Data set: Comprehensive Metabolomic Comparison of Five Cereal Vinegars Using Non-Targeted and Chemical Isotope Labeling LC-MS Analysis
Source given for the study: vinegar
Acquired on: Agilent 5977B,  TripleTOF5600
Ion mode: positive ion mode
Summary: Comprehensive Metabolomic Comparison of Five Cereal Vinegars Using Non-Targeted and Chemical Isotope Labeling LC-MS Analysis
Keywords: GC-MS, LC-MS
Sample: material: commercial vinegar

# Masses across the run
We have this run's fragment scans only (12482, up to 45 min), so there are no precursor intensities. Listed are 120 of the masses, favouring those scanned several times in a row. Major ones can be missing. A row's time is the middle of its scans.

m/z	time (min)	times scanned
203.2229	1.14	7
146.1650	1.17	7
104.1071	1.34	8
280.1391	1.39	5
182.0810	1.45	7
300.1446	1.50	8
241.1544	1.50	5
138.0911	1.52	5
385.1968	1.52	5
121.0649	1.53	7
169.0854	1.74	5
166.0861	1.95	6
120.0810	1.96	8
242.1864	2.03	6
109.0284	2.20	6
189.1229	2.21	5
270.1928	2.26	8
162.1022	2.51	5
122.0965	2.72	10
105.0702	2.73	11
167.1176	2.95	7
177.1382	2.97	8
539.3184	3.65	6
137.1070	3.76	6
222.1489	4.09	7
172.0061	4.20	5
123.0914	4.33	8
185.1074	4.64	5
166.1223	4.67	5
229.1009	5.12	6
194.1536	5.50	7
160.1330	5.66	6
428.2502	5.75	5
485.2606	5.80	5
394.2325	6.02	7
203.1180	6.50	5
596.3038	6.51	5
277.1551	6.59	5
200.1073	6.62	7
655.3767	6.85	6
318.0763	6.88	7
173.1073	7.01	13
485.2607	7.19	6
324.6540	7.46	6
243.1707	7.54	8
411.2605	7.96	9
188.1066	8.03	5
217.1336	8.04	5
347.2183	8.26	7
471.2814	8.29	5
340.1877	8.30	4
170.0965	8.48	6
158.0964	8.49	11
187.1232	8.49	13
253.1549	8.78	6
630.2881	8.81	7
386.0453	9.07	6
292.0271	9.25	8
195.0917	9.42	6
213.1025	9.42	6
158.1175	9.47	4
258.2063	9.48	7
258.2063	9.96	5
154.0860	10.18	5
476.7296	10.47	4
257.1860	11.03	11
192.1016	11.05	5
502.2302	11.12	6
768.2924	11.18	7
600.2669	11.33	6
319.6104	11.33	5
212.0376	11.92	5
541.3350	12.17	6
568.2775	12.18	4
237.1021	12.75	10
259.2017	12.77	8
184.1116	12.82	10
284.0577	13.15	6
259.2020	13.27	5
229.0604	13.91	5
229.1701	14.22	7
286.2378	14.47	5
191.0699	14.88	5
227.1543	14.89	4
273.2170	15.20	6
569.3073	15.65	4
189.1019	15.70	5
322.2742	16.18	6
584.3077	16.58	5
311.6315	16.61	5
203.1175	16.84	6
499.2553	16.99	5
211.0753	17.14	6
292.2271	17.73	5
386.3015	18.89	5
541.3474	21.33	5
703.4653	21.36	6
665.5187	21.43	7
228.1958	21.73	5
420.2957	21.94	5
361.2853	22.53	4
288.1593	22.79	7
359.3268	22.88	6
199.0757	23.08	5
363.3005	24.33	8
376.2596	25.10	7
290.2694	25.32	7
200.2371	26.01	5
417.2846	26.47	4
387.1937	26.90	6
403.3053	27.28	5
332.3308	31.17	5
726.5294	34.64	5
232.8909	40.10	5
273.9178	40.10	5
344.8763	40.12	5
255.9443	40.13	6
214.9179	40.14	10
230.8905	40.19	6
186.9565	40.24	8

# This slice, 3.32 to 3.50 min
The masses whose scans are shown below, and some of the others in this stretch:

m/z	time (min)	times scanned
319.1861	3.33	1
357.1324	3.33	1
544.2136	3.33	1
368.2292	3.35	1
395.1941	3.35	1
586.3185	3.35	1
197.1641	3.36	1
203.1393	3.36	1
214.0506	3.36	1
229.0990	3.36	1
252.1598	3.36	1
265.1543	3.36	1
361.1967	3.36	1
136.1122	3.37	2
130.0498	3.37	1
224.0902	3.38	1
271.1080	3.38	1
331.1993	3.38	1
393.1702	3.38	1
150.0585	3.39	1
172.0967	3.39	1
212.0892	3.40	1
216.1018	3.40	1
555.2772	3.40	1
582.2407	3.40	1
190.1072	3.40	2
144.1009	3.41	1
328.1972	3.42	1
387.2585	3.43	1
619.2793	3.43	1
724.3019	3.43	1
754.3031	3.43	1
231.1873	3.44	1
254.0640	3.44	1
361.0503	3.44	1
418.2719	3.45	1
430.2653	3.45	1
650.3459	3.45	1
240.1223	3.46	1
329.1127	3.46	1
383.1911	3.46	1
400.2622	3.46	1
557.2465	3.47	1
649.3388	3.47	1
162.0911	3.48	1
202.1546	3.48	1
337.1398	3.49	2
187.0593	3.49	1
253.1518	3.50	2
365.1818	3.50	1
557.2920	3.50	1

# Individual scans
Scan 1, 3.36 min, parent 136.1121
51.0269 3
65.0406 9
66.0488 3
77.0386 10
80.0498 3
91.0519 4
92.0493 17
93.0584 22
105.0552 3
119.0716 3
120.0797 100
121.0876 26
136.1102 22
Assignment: Ion formula probably C9H14N+. This spectrum alone may not be enough to confirm it.

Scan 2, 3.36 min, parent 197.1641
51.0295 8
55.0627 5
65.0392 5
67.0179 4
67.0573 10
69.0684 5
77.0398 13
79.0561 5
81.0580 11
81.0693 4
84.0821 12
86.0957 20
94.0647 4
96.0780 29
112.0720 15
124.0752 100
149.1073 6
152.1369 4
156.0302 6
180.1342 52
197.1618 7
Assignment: Composition C11H21N2O+; not identified further. Estimated probability 0.95.
Fragment ions:
m/z 65.0392 C5H5+
m/z 77.0398 C6H5+
m/z 81.0693 C6H9+
m/z 84.0821 C5H10N+
m/z 86.0957 C5H12N+
m/z 124.0752 C7H10NO+ loss of C4H11N
m/z 149.1073 C9H13N2+

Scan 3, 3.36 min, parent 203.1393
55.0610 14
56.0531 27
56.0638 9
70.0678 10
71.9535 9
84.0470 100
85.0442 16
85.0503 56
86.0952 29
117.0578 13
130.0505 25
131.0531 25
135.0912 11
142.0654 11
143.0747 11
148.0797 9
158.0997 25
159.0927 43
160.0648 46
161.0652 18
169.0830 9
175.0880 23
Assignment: Ion formula probably C9H19N2O3+. This spectrum alone may not be enough to confirm it. Some main peaks are unassigned, so the spectrum may be mixed.

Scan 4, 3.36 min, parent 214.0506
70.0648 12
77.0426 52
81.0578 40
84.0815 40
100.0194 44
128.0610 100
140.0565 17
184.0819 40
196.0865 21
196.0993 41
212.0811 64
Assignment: Unassigned.

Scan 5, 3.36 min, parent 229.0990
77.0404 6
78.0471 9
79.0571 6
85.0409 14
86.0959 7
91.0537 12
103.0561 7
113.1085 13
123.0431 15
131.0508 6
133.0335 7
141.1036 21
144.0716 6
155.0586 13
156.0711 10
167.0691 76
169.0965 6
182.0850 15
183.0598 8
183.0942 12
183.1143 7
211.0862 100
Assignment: Losses from the precursor: CH2O2 to 183.0942. Small ions: 86.0959 C5H12N+, 85.0409 C3H5N2O+.

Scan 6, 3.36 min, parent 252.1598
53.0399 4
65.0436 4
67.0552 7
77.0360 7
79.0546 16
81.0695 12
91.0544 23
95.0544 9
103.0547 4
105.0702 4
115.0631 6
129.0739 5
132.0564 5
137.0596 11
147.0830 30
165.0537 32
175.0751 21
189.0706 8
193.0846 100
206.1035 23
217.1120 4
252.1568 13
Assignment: Small ions: 91.0544 C7H7+, 81.0695 C6H9+, 79.0546 C6H7+, 67.0552 C5H7+.

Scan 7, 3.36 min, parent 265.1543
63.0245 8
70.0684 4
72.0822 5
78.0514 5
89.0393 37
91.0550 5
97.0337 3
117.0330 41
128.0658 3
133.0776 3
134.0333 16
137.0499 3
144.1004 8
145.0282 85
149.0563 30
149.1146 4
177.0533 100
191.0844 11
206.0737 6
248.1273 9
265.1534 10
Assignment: Composition C14H21N2O3+; not identified further. Estimated probability 0.98. Likely class: Cinnamic acids and derivatives. A better scan would help confirm this.
Fragment ions:
m/z 89.0393 C7H5+
m/z 91.0550 C7H7+
m/z 117.0330 C8H5O+
m/z 145.0282 C9H5O2+
m/z 248.1273 C14H18NO3+ loss of NH3
m/z 265.1534 C14H21N2O3+ precursor

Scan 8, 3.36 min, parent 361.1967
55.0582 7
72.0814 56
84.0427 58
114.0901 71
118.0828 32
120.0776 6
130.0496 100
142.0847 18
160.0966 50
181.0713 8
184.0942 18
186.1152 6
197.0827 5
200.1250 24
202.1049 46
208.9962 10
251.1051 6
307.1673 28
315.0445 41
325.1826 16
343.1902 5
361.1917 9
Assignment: Losses from the precursor: 3 H2O to 307.1673. Small ions: 72.0814 C4H10N+.

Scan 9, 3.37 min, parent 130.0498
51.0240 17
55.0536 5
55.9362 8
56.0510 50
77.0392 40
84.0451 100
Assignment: Composition C5H8NO3+; not identified further. Estimated probability 0.98. Likely class: Carboxylic acids and derivatives. May be an in-source fragment.
Fragment ions:
m/z 51.0240 C4H3+ loss of CH5NO3
m/z 55.0536 C4H7+ loss of CHNO3
m/z 84.0451 C4H6NO+ loss of CH2O2

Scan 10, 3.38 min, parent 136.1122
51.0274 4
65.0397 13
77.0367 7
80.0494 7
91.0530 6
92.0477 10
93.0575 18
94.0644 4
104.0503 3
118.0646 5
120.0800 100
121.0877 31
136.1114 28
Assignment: Composition C9H14N+; not identified further. Estimated probability 0.99. Likely class: Pyridines and derivatives.
Fragment ions:
m/z 65.0397 C5H5+ loss of C4H9N
m/z 80.0494 C5H6N+ loss of C4H8
m/z 93.0575 C6H7N+•
m/z 94.0644 C6H8N+ loss of C3H6
m/z 120.0800 C8H10N+ loss of CH4
m/z 136.1114 C9H14N+ precursor

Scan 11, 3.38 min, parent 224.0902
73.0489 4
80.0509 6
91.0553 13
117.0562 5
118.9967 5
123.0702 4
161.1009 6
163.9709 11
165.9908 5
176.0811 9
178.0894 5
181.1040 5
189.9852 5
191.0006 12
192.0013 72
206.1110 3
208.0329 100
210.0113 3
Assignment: Small ions: 80.0509 C5H6N+.

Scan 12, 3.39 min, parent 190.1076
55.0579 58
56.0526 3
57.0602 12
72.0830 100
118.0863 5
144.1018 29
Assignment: Ion formula probably C8H16NO4+. This spectrum alone may not be enough to confirm it. Some main peaks are unassigned, so the spectrum may be mixed.

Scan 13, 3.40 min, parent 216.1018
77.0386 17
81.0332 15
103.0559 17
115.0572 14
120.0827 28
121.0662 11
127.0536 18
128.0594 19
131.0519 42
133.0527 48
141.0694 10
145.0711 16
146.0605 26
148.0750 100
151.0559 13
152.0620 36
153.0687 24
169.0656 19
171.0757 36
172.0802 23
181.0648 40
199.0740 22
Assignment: Composition C13H14NO2+; not identified further. This ion alone may not settle the call. Estimated probability 0.90.
Fragment ions:
m/z 77.0386 C6H5+
m/z 81.0332 C5H5O+
m/z 121.0662 C8H9O+ loss of C5H5NO
m/z 127.0536 C10H7+ loss of C3H7NO2
m/z 133.0527 C8H7NO+•
m/z 141.0694 C11H9+ loss of C2H5NO2
m/z 146.0605 C9H8NO+ loss of C4H6O
m/z 148.0750 C9H10NO+ loss of C4H4O
m/z 152.0620 C12H8+•
m/z 169.0656 C12H9O+ loss of CH5NO
m/z 181.0648 C13H9O+ loss of H2O + NH3

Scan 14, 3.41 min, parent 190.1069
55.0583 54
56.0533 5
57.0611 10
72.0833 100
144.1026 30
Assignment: Ion formula probably C8H16NO4+. This spectrum alone may not be enough to confirm it. Some main peaks are unassigned, so the spectrum may be mixed.

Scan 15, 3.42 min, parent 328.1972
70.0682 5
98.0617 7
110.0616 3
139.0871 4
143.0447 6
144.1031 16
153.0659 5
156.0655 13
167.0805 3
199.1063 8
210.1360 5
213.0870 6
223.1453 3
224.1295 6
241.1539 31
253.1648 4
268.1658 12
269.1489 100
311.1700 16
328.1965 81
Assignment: Likely formula C14H25N5O4 ([M+H]+, ion C14H26N5O4+). Estimated probability 0.99. Likely class: Carboxylic acids and derivatives.
Fragment ions:
m/z 139.0871 C7H11N2O+
m/z 143.0447 C5H7N2O3+
m/z 144.1031 C7H14NO2+
m/z 153.0659 C7H9N2O2+
m/z 156.0655 C7H10NO3+
m/z 210.1360 C9H16N5O+
m/z 213.0870 C9H13N2O4+
m/z 224.1295 C12H18NO3+
m/z 253.1648 C12H21N4O2+ loss of C2H5NO2
m/z 268.1658 C13H22N3O3+ loss of CH4N2O
m/z 328.1965 C14H26N5O4+ precursor

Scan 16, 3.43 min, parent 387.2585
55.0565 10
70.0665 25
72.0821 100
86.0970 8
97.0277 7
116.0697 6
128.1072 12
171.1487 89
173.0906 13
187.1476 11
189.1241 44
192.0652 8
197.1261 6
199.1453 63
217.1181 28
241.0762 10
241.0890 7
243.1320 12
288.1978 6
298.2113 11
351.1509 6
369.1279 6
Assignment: Likely formula C18H34N4O5 ([M+H]+, ion C18H35N4O5+). Estimated probability 0.93. Likely class: Polypeptides.
Fragment ions:
m/z 70.0665 C4H8N+
m/z 72.0821 C4H10N+
m/z 86.0970 C5H12N+
m/z 128.1072 C7H14NO+
m/z 171.1487 C9H19N2O+
m/z 187.1476 C14H19+
m/z 189.1241 C8H17N2O3+
m/z 192.0652 C10H10NO3+
m/z 197.1261 C5H17N4O4+
m/z 199.1453 C10H19N2O2+
m/z 217.1181 C9H17N2O4+
m/z 298.2113 C15H28N3O3+ loss of C3H7NO2
Chance of each structure for C18H34N4O5 [M+H]+:
CC(NC(=O)C(NC(=O)C(NC(=O)C(N)C(C)C)C(C)C)C(C)C)C(=O)O (in silico) (0.14)
not listed (0.86)

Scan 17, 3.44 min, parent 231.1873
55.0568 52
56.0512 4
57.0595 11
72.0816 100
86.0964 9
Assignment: Small ions: 86.0964 C5H12N+, 72.0816 C4H10N+.

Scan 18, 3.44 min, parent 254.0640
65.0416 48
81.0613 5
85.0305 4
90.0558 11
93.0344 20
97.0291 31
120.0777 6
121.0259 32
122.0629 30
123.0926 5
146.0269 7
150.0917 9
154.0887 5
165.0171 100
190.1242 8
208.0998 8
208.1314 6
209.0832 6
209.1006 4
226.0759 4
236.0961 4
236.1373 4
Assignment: Small ions: 97.0291 C5H5O2+, 93.0344 C6H5O+, 90.0558 C3H8NO2+.

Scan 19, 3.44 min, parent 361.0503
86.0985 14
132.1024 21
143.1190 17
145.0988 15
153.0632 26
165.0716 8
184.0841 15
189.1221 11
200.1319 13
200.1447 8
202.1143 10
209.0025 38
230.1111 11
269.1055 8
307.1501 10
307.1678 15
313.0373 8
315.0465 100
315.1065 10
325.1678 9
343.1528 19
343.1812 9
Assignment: Ion formula probably C18H15Cl2N2O2+.

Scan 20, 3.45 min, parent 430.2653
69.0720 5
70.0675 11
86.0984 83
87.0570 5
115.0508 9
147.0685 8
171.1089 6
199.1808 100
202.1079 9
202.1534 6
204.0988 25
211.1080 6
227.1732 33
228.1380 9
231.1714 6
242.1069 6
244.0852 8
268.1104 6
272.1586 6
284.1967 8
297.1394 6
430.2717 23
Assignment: Ion formula probably C19H36N5O6+. Estimated probability 0.74.
Fragment ions:
m/z 115.0508 C4H7N2O2+
m/z 199.1808 C11H23N2O+
m/z 204.0988 C7H14N3O4+
m/z 211.1080 C10H15N2O3+
m/z 228.1380 C15H18NO+
m/z 231.1714 C11H23N2O3+
m/z 272.1586 C7H22N5O6+
m/z 284.1967 C14H26N3O3+
m/z 430.2717 C19H36N5O6+ precursor

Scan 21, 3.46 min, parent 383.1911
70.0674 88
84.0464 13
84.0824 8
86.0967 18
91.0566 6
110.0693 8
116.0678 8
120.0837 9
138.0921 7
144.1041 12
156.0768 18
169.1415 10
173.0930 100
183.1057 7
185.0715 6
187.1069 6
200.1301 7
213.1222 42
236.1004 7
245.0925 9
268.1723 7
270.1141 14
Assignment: Ion formula probably C17H27N4O6+. This ion alone may not settle the call.

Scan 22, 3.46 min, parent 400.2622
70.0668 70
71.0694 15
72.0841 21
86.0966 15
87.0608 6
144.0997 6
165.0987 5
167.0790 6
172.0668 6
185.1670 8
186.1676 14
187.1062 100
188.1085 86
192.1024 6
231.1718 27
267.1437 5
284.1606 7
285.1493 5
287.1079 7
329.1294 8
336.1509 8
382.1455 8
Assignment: Composition C19H35N4O5+; not identified further. What was isolated is the M+1 isotope of that ion.

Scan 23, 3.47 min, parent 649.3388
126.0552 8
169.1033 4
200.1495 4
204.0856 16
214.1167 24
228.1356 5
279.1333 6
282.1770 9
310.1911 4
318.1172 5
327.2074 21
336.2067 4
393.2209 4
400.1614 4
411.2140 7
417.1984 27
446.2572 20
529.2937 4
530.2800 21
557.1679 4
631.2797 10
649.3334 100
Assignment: Not annotated.

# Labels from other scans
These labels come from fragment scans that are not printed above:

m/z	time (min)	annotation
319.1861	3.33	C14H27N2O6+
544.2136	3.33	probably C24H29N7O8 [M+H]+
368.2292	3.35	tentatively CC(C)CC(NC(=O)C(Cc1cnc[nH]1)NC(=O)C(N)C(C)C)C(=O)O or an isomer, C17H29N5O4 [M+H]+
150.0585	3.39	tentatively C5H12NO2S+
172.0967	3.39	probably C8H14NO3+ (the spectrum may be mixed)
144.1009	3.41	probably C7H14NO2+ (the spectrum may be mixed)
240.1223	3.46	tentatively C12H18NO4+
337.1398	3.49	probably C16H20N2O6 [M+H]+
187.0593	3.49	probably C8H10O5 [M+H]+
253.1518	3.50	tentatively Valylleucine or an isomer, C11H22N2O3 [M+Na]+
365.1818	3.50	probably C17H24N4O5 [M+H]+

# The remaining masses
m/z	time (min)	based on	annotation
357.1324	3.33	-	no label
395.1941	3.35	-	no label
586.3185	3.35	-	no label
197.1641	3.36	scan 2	C11H21N2O+
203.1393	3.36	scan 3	tentatively C9H19N2O3+ (the spectrum may be mixed)
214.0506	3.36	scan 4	no label
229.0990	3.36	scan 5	no label
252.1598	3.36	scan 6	no label
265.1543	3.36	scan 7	probably C14H21N2O3+
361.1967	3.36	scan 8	no label
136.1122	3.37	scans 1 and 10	tentatively C9H14N+
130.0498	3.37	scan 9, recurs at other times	C5H8NO3+ (perhaps background, or a peak's tail)
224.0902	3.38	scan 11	no label
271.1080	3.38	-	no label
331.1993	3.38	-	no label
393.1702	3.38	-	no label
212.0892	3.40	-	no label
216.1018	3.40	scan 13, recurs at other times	probably C13H14NO2+ (perhaps background, or a peak's tail)
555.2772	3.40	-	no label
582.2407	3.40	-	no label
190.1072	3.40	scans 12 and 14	tentatively C8H16NO4+ (the spectrum may be mixed)
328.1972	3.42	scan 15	probably C14H25N5O4 [M+H]+
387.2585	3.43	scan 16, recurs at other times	probably C18H34N4O5 [M+H]+ (perhaps background, or a peak's tail)
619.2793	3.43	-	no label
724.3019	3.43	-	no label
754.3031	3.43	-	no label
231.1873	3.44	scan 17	no label
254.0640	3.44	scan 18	no label
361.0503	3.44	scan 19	tentatively C18H15Cl2N2O2+
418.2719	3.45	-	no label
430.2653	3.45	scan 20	tentatively C19H36N5O6+
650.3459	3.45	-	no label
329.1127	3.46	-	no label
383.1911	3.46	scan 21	tentatively C17H27N4O6+
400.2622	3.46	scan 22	perhaps an isotope peak of C19H35N4O5+
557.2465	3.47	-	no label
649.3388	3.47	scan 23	no label
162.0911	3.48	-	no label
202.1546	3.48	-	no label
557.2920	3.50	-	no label